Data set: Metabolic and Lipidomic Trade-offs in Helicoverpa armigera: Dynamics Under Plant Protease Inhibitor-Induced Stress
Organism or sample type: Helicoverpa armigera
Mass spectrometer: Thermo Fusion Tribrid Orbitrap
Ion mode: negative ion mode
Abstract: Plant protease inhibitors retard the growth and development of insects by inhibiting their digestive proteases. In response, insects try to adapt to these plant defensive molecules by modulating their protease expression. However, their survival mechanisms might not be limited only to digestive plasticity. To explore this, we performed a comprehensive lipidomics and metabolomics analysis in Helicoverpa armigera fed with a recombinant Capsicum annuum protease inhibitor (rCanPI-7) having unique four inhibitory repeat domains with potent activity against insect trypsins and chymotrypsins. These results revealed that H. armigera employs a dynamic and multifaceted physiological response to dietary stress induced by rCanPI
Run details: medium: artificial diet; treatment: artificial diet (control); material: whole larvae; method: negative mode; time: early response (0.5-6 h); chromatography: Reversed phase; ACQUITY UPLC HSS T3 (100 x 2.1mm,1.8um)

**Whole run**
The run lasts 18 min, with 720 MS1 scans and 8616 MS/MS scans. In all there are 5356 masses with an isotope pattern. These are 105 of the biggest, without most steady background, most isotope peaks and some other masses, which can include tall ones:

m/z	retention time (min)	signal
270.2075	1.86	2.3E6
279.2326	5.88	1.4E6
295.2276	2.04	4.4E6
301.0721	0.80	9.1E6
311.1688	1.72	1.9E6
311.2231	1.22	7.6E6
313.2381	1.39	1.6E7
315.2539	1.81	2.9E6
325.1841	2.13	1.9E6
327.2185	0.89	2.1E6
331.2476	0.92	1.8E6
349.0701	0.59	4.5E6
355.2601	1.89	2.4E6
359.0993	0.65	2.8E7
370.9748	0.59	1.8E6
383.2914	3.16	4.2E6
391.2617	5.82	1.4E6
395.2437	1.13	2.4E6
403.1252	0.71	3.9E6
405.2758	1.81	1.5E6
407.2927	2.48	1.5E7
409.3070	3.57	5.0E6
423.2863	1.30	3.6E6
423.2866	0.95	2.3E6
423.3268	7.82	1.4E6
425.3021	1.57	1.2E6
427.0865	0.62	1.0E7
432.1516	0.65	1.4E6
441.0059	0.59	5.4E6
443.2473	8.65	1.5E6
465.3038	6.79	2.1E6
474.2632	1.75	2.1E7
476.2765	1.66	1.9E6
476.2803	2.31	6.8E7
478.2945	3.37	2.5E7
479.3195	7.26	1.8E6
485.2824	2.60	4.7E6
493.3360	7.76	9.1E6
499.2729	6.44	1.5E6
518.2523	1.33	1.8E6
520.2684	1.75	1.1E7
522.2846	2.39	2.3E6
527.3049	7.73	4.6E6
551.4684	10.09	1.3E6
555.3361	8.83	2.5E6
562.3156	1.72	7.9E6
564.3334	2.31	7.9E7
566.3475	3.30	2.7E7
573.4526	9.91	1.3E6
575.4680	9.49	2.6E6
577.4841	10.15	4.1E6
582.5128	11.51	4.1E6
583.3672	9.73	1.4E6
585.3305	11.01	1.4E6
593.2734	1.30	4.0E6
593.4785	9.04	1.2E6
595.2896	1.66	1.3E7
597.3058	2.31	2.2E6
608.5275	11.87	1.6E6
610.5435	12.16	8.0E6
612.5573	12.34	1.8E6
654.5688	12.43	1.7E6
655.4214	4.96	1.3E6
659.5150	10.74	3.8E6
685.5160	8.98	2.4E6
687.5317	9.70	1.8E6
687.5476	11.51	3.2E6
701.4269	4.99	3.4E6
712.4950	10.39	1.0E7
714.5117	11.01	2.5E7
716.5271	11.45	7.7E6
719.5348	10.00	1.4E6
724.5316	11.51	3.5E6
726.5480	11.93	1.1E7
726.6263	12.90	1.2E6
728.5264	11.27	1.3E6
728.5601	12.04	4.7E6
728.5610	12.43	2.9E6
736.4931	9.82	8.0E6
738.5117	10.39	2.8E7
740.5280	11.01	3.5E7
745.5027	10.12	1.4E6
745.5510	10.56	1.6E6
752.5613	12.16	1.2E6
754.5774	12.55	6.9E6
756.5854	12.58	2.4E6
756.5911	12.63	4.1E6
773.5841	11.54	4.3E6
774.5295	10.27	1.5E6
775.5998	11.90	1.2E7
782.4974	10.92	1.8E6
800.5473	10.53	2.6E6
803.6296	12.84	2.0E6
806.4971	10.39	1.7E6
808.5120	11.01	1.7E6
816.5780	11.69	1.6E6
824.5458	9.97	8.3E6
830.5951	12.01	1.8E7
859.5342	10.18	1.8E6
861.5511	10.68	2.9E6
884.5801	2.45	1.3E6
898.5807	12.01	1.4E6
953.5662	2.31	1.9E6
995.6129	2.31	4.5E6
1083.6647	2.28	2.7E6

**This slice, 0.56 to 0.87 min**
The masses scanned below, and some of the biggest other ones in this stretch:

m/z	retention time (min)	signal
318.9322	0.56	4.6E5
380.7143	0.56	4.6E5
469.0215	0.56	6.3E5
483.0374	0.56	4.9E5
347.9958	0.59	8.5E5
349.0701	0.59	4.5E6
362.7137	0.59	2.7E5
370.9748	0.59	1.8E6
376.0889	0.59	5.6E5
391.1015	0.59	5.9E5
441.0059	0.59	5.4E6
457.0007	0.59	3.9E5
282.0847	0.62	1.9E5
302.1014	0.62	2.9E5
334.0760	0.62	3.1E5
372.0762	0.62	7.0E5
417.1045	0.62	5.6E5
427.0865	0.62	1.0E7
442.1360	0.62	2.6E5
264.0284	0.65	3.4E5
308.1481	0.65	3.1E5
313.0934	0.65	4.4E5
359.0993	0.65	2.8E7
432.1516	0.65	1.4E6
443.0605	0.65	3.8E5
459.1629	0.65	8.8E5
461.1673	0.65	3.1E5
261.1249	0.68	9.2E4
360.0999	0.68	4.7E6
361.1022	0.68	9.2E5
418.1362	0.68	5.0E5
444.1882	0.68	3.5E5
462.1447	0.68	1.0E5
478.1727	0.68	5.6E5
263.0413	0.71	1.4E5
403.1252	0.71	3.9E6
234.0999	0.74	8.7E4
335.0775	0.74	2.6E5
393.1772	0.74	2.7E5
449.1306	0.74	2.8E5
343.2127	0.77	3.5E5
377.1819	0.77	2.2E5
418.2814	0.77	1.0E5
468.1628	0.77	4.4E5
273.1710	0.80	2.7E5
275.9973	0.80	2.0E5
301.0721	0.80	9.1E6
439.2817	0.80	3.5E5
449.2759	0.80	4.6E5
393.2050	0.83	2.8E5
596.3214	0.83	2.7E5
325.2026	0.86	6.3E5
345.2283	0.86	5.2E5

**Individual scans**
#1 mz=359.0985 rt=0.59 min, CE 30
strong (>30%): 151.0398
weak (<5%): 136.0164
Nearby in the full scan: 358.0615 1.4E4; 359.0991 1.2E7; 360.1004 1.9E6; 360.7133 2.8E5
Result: Tentatively COC(=O)c1ccc(OC2OC(CO)C(O)C(O)C2O)cc1 or a related isomer (C14H18O8, [M+HCOO]-). Class: Organooxygen compounds.
Fragment ions:
- 151.0398 C8H7O3-

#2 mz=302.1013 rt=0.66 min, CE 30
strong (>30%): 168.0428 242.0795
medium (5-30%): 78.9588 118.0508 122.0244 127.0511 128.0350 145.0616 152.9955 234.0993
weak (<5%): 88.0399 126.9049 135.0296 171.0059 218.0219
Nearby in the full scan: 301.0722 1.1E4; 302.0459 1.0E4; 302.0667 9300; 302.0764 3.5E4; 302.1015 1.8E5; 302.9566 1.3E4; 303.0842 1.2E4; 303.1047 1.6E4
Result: Tentatively Glycero-3-phosphocholine, C[N+](C)(C)CCOP(=O)([O-])OCC(O)CO or a related isomer (C8H20NO6P, [M+HCOO]-). Class: Glycerophospholipids.
Structure candidates for C8H20NO6P [M+HCOO]-, most likely first:
- 0.33 Glycero-3-phosphocholine, C[N+](C)(C)CCOP(=O)([O-])OCC(O)CO
- 0.05 beta-glycerylphosphocholine, C[N+](C)(C)CCOP(=O)([O-])OC(CO)CO
- 0.62 not listed
Fragment ions:
- 78.9588 O3P-
- 118.0508 C4H8NO3-
- 122.0244 C6H4NO2-
- 128.0350 C5H6NO3-
- 152.9955 C3H6O5P-
- 168.0428 C4H11NO4P-
- 171.0059 C3H8O6P-
- 242.0795 C7H17NO6P- (loss of C2H4O2)

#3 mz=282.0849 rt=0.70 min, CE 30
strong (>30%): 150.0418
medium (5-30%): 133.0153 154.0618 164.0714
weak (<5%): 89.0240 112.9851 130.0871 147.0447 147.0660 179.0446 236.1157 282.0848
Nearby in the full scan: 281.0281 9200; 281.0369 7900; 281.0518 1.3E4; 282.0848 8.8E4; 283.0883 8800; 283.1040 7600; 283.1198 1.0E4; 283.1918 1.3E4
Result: Likely Guanosine, Nc1nc2c(ncn2C2OC(CO)C(O)C2O)c(=O)[nH]1 or a close isomer (C10H13N5O5, [M-H]-).
Structure candidates for C10H13N5O5 [M-H]-, most likely first:
- 0.31 Guanosine, Nc1nc2c(ncn2C2OC(CO)C(O)C2O)c(=O)[nH]1
- 0.05 Nc1nc2c(ncn2C2(O)COC(CO)C2O)c(=O)[nH]1
- 0.64 not listed
Fragment ions:
- 150.0418 C5H4N5O-
- 154.0618 C6H8N3O2-
- 282.0848 precursor

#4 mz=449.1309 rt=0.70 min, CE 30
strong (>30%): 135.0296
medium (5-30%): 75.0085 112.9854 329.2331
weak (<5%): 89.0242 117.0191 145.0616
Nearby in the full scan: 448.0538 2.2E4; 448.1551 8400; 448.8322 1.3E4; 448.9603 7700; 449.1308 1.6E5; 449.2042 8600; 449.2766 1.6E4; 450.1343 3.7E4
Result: Composition C18H25O13-; not identified further. Another ion of the same compound would help confirm this.
Fragment ions:
- 75.0085 C2H3O3-
- 135.0296 C4H7O5-

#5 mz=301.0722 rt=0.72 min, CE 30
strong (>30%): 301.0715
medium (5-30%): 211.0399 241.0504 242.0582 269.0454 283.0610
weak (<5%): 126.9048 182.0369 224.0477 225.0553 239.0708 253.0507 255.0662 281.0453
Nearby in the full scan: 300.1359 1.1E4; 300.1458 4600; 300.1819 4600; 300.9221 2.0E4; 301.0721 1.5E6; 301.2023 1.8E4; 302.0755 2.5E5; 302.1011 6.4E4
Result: Composition C16H13O6-; not identified further.
Fragment ions:
- 211.0399 C13H7O3- (loss of C3H6O3)
- 224.0477 C14H8O3-•
- 225.0553 C14H9O3- (loss of C2H4O3)
- 241.0504 C14H9O4- (loss of C2H4O2)
- 242.0582 C14H10O4-•
- 255.0662 C15H11O4- (loss of CH2O2)
- 269.0454 C15H9O5- (loss of CH4O)
- 283.0610 C16H11O5- (loss of H2O)
- 301.0715 precursor

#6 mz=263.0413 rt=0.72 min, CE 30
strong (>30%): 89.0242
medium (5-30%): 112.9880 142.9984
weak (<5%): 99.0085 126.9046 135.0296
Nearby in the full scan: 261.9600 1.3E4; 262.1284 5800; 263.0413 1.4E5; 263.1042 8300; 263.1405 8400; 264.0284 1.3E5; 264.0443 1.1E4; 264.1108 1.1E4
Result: Composition C9H11O9-; not identified further.
Structure candidates for C9H12O9 [M-H]-, most likely first:
- 0.07 CC(O)C(=O)OC(O)(CO)C1OC(=O)C(O)=C1O
- 0.07 CC(O)C(=O)OC1(CO)OC(=O)C(CO)OC1=O
- 0.86 not listed
Fragment ions:
- 89.0242 C3H5O3-
- 112.9880 C4HO4-
- 142.9984 C5H3O5-

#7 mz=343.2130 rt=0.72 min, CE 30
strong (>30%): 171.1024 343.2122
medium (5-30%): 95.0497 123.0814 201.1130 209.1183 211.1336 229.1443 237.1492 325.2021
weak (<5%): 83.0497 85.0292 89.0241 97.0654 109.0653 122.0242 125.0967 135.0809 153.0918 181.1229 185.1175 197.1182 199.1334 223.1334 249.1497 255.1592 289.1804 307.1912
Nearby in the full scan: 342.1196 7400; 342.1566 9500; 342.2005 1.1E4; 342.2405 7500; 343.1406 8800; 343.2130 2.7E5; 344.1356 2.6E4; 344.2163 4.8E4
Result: Composition C18H31O6-; not identified further. Class: Fatty Acyls.
Fragment ions:
- 83.0497 C5H7O-
- 85.0292 C4H5O2-
- 89.0241 C3H5O3-
- 95.0497 C6H7O-
- 97.0654 C6H9O-
- 109.0653 C7H9O-
- 123.0814 C8H11O-
- 125.0967 C8H13O-
- 135.0809 C9H11O-
- 153.0918 C9H13O2-
- 171.1024 C9H15O3-
- 181.1229 C11H17O2-
- 185.1175 C10H17O3-
- 197.1182 C11H17O3-
- 199.1334 C11H19O3-
- 201.1130 C10H17O4-
- 209.1183 C12H17O3-
- 211.1336 C12H19O3-
- 223.1334 C13H19O3-
- 229.1443 C12H21O4-
- 237.1492 C14H21O3-
- 249.1497 C15H21O3-
- 255.1592 C14H23O4- (loss of C4H8O2)
- 289.1804 C18H25O3- (loss of 3 H2O)
- 307.1912 C18H27O4- (loss of 2 H2O)
- 325.2021 C18H29O5- (loss of H2O)
- 343.2122 precursor

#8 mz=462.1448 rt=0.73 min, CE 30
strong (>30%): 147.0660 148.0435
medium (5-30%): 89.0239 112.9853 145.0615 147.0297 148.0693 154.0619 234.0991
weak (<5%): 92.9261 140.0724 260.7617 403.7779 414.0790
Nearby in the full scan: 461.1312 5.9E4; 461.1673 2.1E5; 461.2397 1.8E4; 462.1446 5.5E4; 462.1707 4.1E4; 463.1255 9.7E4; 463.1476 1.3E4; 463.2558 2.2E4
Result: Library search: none. No confident formula. The spectrum may be mixed.

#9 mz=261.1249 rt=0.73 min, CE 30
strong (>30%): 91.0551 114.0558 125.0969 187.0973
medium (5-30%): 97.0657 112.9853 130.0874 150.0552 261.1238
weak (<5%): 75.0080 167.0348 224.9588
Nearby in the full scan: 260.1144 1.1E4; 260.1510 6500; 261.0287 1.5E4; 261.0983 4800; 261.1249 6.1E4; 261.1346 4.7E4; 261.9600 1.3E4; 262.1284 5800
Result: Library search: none. Tentative formulas, best first: C12H22O4P- 0.13. The spectrum may be mixed.

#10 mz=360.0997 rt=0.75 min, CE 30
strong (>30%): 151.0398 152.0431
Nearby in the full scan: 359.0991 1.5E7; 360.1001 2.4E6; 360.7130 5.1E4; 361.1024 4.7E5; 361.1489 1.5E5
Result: Composition C15H19O10-; not identified further. The selected precursor is its M+1 isotope peak.

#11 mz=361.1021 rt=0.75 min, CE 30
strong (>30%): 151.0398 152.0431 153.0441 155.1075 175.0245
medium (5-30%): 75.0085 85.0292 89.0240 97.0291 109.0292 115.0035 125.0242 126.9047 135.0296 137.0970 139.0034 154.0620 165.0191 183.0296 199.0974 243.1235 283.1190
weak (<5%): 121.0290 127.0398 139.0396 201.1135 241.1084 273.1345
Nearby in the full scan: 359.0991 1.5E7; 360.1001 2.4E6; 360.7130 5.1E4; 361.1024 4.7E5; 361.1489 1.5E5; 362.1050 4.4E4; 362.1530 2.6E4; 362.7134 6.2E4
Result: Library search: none. No confident formula.

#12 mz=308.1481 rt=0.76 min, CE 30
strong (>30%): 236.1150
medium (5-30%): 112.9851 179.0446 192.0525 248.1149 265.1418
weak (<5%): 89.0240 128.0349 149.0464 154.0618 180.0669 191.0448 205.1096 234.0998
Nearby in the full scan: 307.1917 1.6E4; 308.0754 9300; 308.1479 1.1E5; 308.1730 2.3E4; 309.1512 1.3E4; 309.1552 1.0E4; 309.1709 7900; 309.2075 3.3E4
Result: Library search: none. No confident formula.

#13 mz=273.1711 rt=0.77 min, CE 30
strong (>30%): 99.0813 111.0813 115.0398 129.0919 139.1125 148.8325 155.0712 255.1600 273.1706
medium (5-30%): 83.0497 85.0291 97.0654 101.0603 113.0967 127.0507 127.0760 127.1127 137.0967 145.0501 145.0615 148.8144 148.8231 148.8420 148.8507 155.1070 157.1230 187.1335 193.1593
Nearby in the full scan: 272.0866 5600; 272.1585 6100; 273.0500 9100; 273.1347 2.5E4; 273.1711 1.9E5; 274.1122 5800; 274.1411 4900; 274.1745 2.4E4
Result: Likely formula C14H26O5 ([M-H]-, ion C14H25O5-). Class: Fatty Acyls.
Fragment ions:
- 83.0497 C5H7O-
- 85.0291 C4H5O2-
- 97.0654 C6H9O-
- 99.0813 C6H11O-
- 101.0603 C5H9O2-
- 111.0813 C7H11O-
- 113.0967 C7H13O-
- 115.0398 C5H7O3-
- 127.0760 C7H11O2-
- 127.1127 C8H15O-
- 129.0919 C7H13O2-
- 137.0967 C9H13O-
- 139.1125 C9H15O-
- 145.0501 C6H9O4-
- 155.0712 C8H11O3-
- 155.1070 C9H15O2-
- 157.1230 C9H17O2-
- 187.1335 C10H19O3- (loss of C4H6O2)
- 193.1593 C13H21O- (loss of CH4O4)
- 255.1600 C14H23O4- (loss of H2O)
- 273.1706 precursor

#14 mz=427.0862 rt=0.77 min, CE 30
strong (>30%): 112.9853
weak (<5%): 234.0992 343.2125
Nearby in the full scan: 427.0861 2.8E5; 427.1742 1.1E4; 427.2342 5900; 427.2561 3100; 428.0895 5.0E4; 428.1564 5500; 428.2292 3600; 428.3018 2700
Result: Comes out with scan 1, and the two masses fit one molecule, C14H18O8, as [M+HCOO]- there and [M+HCOO+HCOONa]- here. The ion is then C16H20NaO12-.
Fragment ions:
- 112.9853 C2H2NaO4-

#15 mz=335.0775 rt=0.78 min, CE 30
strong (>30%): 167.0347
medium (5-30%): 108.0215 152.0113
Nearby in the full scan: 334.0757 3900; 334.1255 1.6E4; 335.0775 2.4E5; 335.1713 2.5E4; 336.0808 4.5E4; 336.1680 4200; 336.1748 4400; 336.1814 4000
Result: Composition C16H15O8-; not identified further. Class: Benzene and substituted derivatives.
Fragment ions:
- 167.0347 C8H7O4-

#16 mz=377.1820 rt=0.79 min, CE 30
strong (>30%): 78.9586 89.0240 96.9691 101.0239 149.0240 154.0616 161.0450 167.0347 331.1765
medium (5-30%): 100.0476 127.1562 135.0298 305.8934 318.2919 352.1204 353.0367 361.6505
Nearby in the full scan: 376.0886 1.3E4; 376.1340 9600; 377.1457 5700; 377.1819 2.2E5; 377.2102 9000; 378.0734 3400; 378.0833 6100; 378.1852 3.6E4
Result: Composition C17H29O9-; not identified further.
Fragment ions:
- 89.0240 C3H5O3-
- 101.0239 C4H5O3-
- 135.0298 C4H7O5-
- 149.0240 C8H5O3-
- 161.0450 C6H9O5-
- 167.0347 C8H7O4-
- 331.1765 C16H27O7- (loss of CH2O2)

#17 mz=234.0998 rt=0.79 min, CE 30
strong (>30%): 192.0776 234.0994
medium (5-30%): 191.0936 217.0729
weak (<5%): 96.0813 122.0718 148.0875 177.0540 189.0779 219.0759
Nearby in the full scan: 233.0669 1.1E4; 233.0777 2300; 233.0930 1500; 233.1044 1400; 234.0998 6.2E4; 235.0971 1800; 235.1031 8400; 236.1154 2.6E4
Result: Likely formula C10H13N5O2 ([M-H]-, ion C10H12N5O2-). Class: Pteridines and derivatives.
Structure candidates for C10H13N5O2 [M-H]-, most likely first:
- 0.19 CC(C)(C)c1nc2c(=O)[nH]c(N)nc2[nH]c1=O (in silico)
- 0.05 2-amino-8-(5-methyloxolan-2-yl)-1,7-dihydropurin-6-one, CC1CCC(c2nc3nc(N)[nH]c(=O)c3[nH]2)O1
- 0.76 not listed
Fragment ions:
- 189.0779 C9H9N4O- (loss of CH3NO)
- 191.0936 C9H11N4O- (loss of HNCO)
- 192.0776 C9H10N3O2- (loss of CH2N2)
- 217.0729 C10H9N4O2- (loss of NH3)
- 234.0994 precursor

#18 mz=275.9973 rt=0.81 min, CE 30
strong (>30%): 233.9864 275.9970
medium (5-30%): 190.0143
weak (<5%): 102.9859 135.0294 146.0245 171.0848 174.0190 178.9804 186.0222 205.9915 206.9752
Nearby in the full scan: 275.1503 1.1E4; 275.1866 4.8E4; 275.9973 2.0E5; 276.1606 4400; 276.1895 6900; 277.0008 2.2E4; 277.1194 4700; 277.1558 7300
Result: Likely formula C12H7NO5S ([M-H]-, ion C12H6NO5S-).

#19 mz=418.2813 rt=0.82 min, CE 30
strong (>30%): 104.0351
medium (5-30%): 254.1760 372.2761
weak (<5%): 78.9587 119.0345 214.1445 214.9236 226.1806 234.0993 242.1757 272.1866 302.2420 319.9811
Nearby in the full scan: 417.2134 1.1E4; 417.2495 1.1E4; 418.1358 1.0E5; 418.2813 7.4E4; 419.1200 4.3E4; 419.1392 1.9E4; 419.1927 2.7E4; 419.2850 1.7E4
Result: Composition C21H40NO7-; not identified further.
Fragment ions:
- 104.0351 C3H6NO3-
- 214.1445 C11H20NO3-
- 234.0993 C9H16NO6-
- 254.1760 C14H24NO3-
- 372.2761 C20H38NO5- (loss of CH2O2)

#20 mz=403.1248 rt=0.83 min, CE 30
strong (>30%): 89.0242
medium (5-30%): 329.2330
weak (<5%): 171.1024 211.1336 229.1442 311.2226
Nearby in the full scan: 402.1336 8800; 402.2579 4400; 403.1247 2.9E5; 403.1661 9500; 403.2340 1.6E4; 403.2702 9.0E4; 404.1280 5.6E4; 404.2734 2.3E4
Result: Composition C17H23O11-; not identified further.
Fragment ions:
- 89.0242 C3H5O3-

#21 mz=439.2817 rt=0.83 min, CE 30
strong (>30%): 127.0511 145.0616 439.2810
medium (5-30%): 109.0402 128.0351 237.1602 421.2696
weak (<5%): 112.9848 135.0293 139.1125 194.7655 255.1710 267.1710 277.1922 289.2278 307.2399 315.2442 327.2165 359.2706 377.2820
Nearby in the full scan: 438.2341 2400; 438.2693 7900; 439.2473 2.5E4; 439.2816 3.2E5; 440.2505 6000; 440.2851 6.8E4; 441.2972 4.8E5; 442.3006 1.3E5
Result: Likely formula C23H40N2O6 ([M-H]-, ion C23H39N2O6-). Class: Carboxylic acids and derivatives.
Fragment ions:
- 109.0402 C5H5N2O-
- 127.0511 C5H7N2O2-
- 128.0351 C5H6NO3-
- 145.0616 C5H9N2O3-
- 237.1602 C13H21N2O2-
- 267.1710 C14H23N2O3-
- 421.2696 C23H37N2O5- (loss of H2O)
- 439.2810 precursor

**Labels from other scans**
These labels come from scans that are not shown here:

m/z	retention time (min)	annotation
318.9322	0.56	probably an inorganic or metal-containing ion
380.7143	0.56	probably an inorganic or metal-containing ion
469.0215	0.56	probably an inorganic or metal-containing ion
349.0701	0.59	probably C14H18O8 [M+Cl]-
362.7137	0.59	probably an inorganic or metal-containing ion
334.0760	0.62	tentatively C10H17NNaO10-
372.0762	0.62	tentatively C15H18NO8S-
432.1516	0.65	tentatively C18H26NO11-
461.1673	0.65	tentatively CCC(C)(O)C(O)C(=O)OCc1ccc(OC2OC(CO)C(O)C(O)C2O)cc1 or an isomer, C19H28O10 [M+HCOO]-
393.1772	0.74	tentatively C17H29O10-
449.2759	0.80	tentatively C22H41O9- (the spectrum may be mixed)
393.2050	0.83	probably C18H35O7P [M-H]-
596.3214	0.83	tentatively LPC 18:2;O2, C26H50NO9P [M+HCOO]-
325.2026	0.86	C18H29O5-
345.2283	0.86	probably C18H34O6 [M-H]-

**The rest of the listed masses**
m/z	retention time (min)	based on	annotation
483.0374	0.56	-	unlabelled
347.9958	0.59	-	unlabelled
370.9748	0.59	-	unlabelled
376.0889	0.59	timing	probably [M+NO3]- of the molecule that gives 349.0701 (C14H18O8)
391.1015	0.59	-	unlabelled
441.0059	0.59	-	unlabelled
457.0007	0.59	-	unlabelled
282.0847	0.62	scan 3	likely Guanosine or an isomer, C10H13N5O5 [M-H]-
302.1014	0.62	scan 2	tentatively Glycero-3-phosphocholine or an isomer, C8H20NO6P [M+HCOO]-
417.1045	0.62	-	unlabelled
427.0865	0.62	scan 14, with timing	probably [M+HCOO+HCOONa]- of the molecule that gives 359.0993 (tentatively COC(=O)c1ccc(OC2OC(CO)C(O)C(O)C2O)cc1 or an isomer)
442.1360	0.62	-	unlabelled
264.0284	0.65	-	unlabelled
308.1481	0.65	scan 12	unlabelled
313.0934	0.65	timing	probably [M-H]- of the molecule that gives 359.0993 (tentatively COC(=O)c1ccc(OC2OC(CO)C(O)C(O)C2O)cc1 or an isomer)
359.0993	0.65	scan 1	tentatively COC(=O)c1ccc(OC2OC(CO)C(O)C(O)C2O)cc1 or an isomer, C14H18O8 [M+HCOO]-
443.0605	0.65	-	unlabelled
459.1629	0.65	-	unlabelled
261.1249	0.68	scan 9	unlabelled
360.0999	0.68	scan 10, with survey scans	probably an isotope peak of 359.0993
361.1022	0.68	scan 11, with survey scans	probably an isotope peak of 359.0993
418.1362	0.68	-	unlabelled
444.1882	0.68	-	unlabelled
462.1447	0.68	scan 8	unlabelled
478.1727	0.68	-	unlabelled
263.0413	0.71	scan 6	C9H11O9-
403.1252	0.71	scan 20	C17H23O11-
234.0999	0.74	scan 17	probably C10H13N5O2 [M-H]-
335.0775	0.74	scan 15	C16H15O8-
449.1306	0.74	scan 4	probably C18H25O13-
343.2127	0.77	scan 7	C18H31O6-
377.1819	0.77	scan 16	C17H29O9-
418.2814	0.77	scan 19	C21H40NO7-
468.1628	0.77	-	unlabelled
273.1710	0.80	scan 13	probably C14H26O5 [M-H]-
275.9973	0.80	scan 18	probably C12H7NO5S [M-H]-
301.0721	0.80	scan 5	C16H13O6-
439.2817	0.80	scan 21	probably C23H40N2O6 [M-H]-

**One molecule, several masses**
- At 0.59 min, 2 masses probably come from one molecule, C14H18O8: 349.0701 [M+Cl]- and 376.0889 [M+NO3]-.
- At 0.65 min, 3 masses probably come from one molecule, tentatively COC(=O)c1ccc(OC2OC(CO)C(O)C(O)C2O)cc1 or an isomer (C14H18O8): 359.0993 [M+HCOO]-, 313.0934 [M-H]- and 427.0865 [M+HCOO+HCOONa]-.